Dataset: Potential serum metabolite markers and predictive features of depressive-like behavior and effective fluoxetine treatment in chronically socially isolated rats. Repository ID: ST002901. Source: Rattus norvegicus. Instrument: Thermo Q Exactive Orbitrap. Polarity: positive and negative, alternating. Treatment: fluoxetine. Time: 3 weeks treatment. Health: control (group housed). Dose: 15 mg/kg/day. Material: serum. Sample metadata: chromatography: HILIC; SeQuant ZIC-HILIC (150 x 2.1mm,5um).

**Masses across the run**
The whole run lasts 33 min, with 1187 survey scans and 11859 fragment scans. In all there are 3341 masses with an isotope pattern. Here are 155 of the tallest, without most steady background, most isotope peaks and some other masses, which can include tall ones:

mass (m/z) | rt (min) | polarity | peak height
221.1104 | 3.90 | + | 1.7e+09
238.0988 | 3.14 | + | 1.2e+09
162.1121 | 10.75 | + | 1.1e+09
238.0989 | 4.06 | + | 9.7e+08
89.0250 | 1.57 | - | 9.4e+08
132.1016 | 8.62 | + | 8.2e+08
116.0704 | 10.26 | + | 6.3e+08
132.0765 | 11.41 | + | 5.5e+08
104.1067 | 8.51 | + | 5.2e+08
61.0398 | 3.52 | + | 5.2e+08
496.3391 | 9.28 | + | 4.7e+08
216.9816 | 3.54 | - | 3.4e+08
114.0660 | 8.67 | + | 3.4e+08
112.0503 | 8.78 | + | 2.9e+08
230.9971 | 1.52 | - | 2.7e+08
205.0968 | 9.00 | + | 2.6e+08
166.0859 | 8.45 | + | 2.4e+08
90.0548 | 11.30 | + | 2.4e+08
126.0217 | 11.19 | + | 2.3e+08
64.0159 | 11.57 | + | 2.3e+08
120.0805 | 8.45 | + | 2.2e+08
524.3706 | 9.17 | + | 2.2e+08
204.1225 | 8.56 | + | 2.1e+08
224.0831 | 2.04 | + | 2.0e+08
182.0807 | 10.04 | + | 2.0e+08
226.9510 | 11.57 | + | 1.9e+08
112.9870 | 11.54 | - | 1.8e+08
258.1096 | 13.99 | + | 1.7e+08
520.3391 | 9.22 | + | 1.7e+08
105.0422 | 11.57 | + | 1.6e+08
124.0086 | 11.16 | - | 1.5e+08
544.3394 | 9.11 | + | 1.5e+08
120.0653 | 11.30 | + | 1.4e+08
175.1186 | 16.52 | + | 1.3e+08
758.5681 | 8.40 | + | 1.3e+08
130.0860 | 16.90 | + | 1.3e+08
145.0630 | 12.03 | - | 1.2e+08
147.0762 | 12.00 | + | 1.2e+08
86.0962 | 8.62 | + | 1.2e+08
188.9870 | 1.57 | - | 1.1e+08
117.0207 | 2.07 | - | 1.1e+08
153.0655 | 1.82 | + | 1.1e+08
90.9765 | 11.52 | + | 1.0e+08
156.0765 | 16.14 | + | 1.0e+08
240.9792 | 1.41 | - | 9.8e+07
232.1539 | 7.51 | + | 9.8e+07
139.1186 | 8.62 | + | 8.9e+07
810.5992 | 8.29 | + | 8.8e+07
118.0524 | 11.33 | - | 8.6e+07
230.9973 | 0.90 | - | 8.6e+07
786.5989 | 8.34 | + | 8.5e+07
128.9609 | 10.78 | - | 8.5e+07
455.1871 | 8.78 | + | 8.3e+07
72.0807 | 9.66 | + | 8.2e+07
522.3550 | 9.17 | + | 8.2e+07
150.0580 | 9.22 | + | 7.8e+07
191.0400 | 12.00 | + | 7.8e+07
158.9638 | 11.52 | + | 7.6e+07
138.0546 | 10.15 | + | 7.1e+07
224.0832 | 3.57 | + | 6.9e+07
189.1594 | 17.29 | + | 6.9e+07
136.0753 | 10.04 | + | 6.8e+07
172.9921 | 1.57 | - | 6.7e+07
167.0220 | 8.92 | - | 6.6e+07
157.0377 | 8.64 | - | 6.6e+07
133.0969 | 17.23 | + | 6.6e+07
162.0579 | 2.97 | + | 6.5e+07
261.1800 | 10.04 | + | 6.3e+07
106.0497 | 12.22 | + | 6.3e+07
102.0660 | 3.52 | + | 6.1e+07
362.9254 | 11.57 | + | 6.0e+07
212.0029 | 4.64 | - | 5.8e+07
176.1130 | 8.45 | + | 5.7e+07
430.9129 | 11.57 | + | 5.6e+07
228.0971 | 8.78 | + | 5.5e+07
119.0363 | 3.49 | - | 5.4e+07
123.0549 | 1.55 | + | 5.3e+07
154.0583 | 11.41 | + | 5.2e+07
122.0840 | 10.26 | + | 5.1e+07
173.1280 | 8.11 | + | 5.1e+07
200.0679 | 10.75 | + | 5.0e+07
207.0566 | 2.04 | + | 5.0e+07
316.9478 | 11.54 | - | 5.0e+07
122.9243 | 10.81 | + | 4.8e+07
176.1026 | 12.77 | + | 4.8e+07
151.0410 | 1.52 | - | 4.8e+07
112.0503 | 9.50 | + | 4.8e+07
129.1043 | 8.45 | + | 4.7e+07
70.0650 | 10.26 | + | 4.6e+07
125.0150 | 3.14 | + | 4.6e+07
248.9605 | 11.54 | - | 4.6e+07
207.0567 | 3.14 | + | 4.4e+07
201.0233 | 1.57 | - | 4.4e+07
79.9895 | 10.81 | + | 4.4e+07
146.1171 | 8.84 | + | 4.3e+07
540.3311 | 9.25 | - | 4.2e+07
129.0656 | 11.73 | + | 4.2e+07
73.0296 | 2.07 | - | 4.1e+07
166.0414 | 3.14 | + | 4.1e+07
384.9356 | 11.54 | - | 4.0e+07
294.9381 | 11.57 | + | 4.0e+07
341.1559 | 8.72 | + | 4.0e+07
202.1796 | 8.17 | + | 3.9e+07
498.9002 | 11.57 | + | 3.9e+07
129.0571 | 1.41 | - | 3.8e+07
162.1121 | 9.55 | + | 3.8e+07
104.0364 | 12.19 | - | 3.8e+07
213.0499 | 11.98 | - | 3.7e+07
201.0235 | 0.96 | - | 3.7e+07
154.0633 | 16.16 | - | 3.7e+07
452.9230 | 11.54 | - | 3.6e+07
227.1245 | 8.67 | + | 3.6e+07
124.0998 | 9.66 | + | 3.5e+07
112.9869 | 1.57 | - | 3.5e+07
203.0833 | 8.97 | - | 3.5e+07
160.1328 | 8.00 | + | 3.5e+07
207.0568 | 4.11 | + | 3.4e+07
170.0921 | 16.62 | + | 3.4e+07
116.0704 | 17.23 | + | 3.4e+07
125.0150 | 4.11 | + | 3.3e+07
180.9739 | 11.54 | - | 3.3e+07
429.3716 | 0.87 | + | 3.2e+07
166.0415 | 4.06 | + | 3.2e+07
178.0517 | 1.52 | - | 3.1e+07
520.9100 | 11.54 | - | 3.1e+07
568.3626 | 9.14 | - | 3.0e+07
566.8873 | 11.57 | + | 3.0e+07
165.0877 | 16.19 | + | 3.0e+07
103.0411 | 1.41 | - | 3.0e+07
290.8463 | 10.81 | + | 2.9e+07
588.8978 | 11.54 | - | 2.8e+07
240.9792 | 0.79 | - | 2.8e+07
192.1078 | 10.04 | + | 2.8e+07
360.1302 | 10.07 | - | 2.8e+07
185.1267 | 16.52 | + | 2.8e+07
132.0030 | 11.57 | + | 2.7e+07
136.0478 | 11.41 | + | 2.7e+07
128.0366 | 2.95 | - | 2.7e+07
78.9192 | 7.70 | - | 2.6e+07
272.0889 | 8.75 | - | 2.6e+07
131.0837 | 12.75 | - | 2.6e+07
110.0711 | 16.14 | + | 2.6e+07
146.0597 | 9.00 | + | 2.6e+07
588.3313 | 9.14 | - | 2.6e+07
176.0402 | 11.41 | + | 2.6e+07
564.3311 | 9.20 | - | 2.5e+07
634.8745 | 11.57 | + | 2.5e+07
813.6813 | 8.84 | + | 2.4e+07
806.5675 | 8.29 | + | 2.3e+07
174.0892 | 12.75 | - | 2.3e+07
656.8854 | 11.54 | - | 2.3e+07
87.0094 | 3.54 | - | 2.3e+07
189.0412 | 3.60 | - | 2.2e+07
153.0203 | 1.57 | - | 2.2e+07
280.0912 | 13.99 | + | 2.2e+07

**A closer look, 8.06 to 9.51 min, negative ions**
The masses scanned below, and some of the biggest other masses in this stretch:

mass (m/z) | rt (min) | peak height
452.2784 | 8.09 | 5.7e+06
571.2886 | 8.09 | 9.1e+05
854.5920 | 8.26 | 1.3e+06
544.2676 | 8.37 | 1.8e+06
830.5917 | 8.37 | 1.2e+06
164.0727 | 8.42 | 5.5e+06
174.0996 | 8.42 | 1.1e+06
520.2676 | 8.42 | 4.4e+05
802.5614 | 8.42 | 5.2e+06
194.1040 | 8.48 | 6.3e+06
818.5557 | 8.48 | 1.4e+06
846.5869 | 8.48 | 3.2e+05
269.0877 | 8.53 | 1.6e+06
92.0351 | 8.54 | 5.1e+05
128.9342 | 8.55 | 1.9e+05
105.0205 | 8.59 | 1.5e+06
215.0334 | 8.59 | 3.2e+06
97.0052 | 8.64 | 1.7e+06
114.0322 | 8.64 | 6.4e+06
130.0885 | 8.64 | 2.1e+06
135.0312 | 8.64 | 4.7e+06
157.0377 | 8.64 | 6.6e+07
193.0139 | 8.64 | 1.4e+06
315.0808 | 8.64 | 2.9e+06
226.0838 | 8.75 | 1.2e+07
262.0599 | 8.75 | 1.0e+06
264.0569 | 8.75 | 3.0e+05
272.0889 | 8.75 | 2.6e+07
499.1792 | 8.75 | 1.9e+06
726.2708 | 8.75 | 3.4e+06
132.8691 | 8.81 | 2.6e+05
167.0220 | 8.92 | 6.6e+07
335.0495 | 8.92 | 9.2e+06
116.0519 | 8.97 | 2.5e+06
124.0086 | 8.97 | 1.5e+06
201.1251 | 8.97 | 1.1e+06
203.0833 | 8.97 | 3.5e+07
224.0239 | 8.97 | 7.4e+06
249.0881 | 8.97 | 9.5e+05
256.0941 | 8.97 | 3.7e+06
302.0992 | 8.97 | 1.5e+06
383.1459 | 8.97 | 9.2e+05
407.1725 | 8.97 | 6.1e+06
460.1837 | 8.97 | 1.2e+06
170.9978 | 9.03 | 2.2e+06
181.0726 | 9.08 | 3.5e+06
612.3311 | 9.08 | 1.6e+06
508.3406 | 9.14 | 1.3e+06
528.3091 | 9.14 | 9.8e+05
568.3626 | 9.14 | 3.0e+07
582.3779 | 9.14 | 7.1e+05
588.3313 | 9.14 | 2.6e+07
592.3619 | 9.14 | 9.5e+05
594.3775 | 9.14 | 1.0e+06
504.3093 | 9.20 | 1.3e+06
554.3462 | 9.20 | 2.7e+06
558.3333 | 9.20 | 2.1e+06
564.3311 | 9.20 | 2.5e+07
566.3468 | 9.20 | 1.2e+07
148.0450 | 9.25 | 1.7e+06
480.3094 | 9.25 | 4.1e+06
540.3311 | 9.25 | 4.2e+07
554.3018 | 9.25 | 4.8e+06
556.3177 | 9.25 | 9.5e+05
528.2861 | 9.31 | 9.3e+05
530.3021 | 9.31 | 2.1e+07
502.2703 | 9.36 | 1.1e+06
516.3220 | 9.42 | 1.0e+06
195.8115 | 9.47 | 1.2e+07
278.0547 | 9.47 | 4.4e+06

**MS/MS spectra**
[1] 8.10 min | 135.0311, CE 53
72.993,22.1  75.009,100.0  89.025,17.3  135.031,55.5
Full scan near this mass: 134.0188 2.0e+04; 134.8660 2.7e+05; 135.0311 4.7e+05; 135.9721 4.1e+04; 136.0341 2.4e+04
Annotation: Tentative composition C5H3N4O-. This scan alone may not settle the call.

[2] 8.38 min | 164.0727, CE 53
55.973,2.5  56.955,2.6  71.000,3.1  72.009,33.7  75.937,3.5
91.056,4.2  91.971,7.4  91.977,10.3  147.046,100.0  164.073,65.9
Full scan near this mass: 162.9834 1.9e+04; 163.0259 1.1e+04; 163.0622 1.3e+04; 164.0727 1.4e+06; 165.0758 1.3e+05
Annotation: Likely formula C9H11NO2 ([M-H]-, ion C9H10NO2-).
Possible structures for C9H11NO2 [M-H]- (probability):
- Phenylalanine, NC(Cc1ccccc1)C(=O)O (14%)
- none of these (86%)

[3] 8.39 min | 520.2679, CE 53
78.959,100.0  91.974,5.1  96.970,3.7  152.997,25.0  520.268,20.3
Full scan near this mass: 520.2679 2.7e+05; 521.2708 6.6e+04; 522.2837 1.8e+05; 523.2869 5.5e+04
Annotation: Likely formula C24H44NO9P ([M-H]-, ion C24H43NO9P-). Likely class: Glycerophospholipids.

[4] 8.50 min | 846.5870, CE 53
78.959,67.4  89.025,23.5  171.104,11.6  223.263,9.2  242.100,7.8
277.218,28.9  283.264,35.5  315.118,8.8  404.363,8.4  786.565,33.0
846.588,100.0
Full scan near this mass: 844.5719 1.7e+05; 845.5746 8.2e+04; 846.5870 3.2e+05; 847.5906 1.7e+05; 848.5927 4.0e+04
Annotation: No confident match or formula.

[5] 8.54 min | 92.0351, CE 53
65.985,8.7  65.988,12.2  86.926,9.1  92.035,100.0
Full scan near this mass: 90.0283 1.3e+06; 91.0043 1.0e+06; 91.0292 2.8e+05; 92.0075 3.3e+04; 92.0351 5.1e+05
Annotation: Tentative composition C2H6NO3-.

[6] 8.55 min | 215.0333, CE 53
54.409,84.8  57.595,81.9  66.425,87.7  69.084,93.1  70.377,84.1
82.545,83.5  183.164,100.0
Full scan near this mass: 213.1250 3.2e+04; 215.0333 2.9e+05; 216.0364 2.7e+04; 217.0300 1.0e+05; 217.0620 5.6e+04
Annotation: Tentative composition C7H8ClN4O2-. This ion alone may not settle the call. Some main peaks are unassigned, so the spectrum may be mixed.

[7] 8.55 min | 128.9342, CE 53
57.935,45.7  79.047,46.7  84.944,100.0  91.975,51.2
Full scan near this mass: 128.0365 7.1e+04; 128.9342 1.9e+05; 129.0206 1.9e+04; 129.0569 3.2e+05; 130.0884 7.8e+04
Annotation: Reads as inorganic or metal-containing ion. The spectrum may be mixed.

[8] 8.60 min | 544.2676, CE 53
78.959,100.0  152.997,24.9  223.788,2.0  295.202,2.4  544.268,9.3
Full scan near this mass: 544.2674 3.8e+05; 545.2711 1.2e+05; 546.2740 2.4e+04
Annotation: A weak lead: LPS 20:4, C26H44NO9P, [M-H]-.

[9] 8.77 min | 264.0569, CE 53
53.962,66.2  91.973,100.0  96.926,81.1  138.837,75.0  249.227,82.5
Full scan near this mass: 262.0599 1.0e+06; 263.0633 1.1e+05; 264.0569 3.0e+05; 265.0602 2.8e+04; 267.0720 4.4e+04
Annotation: Reads as inorganic or metal-containing ion.

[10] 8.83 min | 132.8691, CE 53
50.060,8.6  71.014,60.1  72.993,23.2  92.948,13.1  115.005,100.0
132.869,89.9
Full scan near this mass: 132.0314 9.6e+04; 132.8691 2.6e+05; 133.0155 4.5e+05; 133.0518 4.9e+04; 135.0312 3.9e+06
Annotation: Unknown. The spectrum may be mixed.

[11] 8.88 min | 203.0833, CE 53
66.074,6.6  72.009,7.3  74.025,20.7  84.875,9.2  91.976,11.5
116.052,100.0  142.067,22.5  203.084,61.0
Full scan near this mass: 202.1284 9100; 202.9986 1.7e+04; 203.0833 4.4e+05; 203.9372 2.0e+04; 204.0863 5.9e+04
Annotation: Likely formula C11H12N2O2 ([M-H]-, ion C11H11N2O2-). Likely class: Indoles and derivatives.
Possible structures for C11H12N2O2 [M-H]- (probability):
- Tryptophan, NC(Cc1c[nH]c2ccccc12)C(=O)O (34%)
- none of these (66%)

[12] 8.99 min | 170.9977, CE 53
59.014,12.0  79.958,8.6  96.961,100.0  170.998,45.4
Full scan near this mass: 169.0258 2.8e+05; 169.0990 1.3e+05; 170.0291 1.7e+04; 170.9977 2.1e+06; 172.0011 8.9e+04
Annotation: Tentative composition C3H7O6S-.

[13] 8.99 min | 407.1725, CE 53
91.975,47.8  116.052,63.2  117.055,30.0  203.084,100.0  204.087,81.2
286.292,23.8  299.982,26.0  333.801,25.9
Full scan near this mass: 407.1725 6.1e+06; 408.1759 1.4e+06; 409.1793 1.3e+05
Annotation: Appears at about the same time as scan 11, and the two masses fit one molecule, C11H12N2O2, as [M-H]- there and [2M-H]- here. The ion is then C22H23N4O4-.

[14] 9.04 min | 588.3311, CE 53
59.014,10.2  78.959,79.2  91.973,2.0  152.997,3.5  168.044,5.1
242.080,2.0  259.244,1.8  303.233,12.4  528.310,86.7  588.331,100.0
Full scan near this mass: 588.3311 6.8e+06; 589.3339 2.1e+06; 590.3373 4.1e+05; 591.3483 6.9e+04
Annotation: Lipid: LPC 20:4 (C28H50NO7P, [M+HCOO]-).

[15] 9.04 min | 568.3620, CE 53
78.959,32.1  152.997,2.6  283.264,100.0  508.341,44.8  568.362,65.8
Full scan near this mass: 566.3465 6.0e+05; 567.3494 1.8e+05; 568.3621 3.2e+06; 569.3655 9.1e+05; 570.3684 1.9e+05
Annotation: [M+HCOO]- of LPC 18:0, C26H54NO7P (rule-based lipid annotation).

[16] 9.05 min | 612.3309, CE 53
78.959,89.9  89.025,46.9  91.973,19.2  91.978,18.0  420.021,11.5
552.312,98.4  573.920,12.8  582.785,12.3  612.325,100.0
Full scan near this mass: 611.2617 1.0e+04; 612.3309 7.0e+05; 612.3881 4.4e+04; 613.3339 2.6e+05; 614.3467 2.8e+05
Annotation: Losses from the precursor: C2H4O2 to 552.312.

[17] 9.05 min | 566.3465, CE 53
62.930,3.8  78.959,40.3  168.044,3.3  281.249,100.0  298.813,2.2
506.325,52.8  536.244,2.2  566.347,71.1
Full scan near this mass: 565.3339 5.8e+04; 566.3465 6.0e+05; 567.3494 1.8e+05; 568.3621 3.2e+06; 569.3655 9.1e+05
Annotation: [M+HCOO]- of LPC 18:1, C26H52NO7P (rule-based lipid annotation). Double-bond position and branching are not determined.

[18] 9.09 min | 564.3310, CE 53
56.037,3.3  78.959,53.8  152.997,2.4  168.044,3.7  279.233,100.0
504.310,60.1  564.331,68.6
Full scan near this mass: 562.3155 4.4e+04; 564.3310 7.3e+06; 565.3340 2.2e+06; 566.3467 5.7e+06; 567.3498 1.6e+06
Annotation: Lipid: LPC 18:2 (C26H50NO7P, [M+HCOO]-).

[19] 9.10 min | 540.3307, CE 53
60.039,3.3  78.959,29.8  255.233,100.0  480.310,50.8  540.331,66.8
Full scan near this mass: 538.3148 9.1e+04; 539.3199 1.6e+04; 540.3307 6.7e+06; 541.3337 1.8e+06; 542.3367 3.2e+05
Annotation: LPC 16:0, C24H50NO7P, [M+HCOO]-; lysophosphatidylcholine by its class-specific fragments.

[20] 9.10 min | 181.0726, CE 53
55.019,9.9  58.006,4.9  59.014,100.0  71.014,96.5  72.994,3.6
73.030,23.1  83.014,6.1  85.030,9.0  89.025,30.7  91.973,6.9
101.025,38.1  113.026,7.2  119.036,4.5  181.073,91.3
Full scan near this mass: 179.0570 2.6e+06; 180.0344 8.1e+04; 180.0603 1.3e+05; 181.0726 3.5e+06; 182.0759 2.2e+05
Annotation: Not annotated.

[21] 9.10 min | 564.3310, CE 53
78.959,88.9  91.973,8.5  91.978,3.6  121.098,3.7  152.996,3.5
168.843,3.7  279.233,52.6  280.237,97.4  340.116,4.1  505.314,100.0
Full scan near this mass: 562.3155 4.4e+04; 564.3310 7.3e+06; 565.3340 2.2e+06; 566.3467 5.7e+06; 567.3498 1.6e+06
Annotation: Tentative composition C27H51NO9P-.

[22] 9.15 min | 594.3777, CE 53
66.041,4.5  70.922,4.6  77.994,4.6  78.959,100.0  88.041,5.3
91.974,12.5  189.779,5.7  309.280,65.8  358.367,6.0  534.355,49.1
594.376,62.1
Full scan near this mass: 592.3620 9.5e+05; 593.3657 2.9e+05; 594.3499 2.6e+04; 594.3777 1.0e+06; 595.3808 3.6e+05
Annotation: LPC 20:1, C28H56NO7P, [M+HCOO]-; lysophosphatidylcholine by its class-specific fragments.

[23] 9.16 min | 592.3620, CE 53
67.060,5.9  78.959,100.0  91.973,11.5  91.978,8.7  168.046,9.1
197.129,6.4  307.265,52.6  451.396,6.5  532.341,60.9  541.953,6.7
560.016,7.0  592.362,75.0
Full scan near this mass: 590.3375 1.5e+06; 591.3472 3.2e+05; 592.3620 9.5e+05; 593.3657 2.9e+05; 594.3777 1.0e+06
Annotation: lysophosphatidylcholine; LPC 20:2; C28H54NO7P; [M+HCOO]-.

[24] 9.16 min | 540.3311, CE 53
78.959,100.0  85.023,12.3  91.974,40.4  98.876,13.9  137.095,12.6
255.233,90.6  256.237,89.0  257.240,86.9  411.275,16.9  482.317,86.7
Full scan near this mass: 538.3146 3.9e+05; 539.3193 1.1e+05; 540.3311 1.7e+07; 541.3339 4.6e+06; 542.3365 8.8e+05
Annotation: Ion formula C25H51NO9P-; adduct and structure open. This scan alone may not settle the call.

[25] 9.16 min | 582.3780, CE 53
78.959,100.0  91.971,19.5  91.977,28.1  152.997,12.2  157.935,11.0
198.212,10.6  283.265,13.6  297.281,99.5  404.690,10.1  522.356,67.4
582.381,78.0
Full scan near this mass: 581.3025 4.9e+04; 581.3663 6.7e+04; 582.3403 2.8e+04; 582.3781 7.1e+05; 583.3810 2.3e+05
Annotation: [M+HCOO]- of LPC 19:0, C27H56NO7P (rule-based lipid annotation).

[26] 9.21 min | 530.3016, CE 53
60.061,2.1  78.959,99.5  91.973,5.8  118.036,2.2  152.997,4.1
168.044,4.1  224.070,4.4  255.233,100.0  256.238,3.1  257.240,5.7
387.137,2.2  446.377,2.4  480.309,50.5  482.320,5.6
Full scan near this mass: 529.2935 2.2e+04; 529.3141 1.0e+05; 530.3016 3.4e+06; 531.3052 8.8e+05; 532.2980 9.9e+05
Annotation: Elutes with scan 19, and the two masses fit one molecule, C24H50NO7P, as [M+HCOO]- there and [M+Cl]- here. Probably LPC 16:0, C24H50NO7P, as [M+Cl]-.

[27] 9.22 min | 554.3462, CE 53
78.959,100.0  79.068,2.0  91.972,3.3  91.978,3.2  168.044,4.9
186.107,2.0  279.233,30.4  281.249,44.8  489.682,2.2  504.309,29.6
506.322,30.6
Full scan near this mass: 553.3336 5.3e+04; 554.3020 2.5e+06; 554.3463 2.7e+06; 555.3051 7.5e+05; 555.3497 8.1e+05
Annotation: Tentative composition C26H53NO9P-. This ion alone may not settle the call.

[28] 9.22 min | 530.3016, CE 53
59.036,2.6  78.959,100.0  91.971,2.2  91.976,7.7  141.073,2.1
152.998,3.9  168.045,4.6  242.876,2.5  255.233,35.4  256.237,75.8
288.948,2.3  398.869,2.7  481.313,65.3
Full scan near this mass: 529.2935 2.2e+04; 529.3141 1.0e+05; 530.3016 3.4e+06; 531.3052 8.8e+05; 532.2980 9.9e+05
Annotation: Elutes with scan 19, and the two masses fit one molecule, C24H50NO7P, as [M+HCOO]- there and [M+Cl]- here. A weak lead: LPC 16:0, C24H50NO7P, [M+Cl]-.

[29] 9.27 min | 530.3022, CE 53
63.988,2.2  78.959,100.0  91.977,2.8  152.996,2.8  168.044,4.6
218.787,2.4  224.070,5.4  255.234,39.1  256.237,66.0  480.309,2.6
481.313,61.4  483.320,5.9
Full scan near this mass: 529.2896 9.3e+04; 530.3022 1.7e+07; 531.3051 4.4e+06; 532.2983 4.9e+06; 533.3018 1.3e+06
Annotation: Elutes with scan 19, and the two masses fit one molecule, C24H50NO7P, as [M+HCOO]- there and [M+Cl]- here. A weak lead: LPC 16:0, C24H50NO7P, [M+Cl]-.

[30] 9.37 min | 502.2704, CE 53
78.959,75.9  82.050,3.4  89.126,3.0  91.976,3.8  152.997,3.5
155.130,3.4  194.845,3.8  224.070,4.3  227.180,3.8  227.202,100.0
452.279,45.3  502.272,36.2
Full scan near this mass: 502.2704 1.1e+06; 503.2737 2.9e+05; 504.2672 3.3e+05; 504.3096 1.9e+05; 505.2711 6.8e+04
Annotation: [M+Cl]- of LPC 14:0, C22H46NO7P.

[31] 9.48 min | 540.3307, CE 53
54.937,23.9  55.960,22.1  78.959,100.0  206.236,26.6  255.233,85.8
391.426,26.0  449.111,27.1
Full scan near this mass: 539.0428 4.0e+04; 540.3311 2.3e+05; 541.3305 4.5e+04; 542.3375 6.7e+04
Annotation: A weak lead: LPC 16:0, C24H50NO7P, [M+HCOO]-.

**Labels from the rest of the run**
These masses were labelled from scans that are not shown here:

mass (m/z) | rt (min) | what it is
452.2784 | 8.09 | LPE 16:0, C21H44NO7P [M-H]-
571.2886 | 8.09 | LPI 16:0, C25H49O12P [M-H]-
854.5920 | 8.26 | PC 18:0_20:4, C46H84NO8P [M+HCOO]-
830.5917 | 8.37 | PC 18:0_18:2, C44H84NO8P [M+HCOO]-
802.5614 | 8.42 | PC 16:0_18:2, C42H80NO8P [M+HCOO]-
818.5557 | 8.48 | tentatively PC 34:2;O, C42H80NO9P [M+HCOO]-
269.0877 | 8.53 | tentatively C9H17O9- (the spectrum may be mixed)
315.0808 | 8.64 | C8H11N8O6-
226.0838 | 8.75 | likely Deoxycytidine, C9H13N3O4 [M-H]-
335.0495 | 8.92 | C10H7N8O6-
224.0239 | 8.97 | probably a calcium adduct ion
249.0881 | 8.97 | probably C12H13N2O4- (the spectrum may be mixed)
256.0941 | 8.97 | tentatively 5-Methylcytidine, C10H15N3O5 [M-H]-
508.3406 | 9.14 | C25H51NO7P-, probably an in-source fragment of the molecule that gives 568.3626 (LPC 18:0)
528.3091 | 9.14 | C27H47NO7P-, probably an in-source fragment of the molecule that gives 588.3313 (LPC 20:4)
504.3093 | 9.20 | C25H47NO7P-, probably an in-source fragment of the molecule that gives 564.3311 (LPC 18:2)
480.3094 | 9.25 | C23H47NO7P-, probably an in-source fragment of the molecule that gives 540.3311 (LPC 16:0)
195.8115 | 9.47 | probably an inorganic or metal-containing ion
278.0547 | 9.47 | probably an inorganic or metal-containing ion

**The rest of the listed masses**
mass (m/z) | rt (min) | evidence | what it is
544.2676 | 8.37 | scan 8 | tentatively LPS 20:4, C26H44NO9P [M-H]-
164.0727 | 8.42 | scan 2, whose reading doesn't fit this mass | no label
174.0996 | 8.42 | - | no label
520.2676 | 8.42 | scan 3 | probably C24H44NO9P [M-H]-
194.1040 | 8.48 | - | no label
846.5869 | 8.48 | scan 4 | no label
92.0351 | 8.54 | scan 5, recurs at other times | tentatively C2H6NO3- (perhaps background, or a peak's tail)
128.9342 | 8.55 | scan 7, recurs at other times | probably an inorganic or metal-containing ion (perhaps background, or a peak's tail)
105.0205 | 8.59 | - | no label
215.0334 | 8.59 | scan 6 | tentatively C7H8ClN4O2- (the spectrum may be mixed)
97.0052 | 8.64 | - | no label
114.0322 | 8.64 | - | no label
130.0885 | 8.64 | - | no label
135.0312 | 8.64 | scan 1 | tentatively C5H3N4O-
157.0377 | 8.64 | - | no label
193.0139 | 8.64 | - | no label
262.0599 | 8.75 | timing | probably [M+Cl]- of the molecule that gives 226.0838 (likely Deoxycytidine)
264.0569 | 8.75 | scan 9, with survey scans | probably an isotope peak of 262.0599
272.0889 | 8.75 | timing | probably [M+HCOO]- of the molecule that gives 226.0838 (likely Deoxycytidine)
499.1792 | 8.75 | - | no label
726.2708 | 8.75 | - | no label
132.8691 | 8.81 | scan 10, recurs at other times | no label (perhaps background, or a peak's tail)
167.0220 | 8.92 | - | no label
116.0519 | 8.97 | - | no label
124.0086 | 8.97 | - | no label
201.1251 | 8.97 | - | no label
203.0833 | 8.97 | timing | probably [M-H]- of the molecule that gives 249.0881 (C11H12N2O2)
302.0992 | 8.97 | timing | probably [M+HCOO]- of the molecule that gives 256.0941 (tentatively 5-Methylcytidine)
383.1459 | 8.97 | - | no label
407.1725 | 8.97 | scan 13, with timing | probably [2M-H]- of the molecule that gives 249.0881 (C11H12N2O2)
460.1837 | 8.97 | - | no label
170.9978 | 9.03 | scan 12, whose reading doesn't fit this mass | no label
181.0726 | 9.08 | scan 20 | no label
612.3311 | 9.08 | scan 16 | no label
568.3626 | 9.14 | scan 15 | LPC 18:0, C26H54NO7P [M+HCOO]-
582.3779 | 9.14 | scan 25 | LPC 19:0, C27H56NO7P [M+HCOO]-
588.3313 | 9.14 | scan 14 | LPC 20:4, C28H50NO7P [M+HCOO]-
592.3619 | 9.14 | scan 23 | LPC 20:2, C28H54NO7P [M+HCOO]-
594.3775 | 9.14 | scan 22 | LPC 20:1, C28H56NO7P [M+HCOO]-
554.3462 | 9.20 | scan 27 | tentatively C26H53NO9P-
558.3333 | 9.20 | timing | probably [M+Cl]- of the molecule that gives 568.3626 (LPC 18:0)
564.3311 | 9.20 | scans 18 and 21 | LPC 18:2, C26H50NO7P [M+HCOO]-
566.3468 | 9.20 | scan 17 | LPC 18:1, C26H52NO7P [M+HCOO]-
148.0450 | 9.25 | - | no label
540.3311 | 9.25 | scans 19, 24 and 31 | LPC 16:0, C24H50NO7P [M+HCOO]-
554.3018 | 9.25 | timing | probably [M+Cl]- of the molecule that gives 564.3311 (LPC 18:2)
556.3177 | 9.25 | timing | probably [M+Cl]- of the molecule that gives 566.3468 (LPC 18:1)
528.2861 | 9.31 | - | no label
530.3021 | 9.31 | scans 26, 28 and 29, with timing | probably [M+Cl]- of the molecule that gives 540.3311 (LPC 16:0)
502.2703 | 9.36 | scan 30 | LPC 14:0, C22H46NO7P [M+Cl]-
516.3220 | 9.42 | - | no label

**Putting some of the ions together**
- At 8.75 min, 3 masses probably come from one molecule, likely Deoxycytidine (C9H13N3O4): 226.0838 [M-H]-, 272.0889 [M+HCOO]- and 262.0599 [M+Cl]-.
- At 8.97 min, 2 masses probably come from one molecule, tentatively 5-Methylcytidine (C10H15N3O5): 256.0941 [M-H]- and 302.0992 [M+HCOO]-.
- At 8.97 min, 3 masses probably come from one molecule, C11H12N2O2: 249.0881 [M+HCOO]-, 203.0833 [M-H]- and 407.1725 [2M-H]-.
- At 9.14 min, 3 masses probably come from one molecule, LPC 18:0 (C26H54NO7P): 568.3626 [M+HCOO]-, 558.3333 [M+Cl]- and 508.3406 fragment.
- At 9.14 min, 2 masses probably come from one molecule, LPC 20:4 (C28H50NO7P): 588.3313 [M+HCOO]- and 528.3091 fragment.
- At 9.20 min, 3 masses probably come from one molecule, LPC 18:2 (C26H50NO7P): 564.3311 [M+HCOO]-, 554.3018 [M+Cl]- and 504.3093 fragment.
- At 9.20 min, 2 masses probably come from one molecule, LPC 18:1 (C26H52NO7P): 566.3468 [M+HCOO]- and 556.3177 [M+Cl]-.
- At 9.25 min, 3 masses probably come from one molecule, LPC 16:0 (C24H50NO7P): 540.3311 [M+HCOO]-, 530.3021 [M+Cl]- and 480.3094 fragment.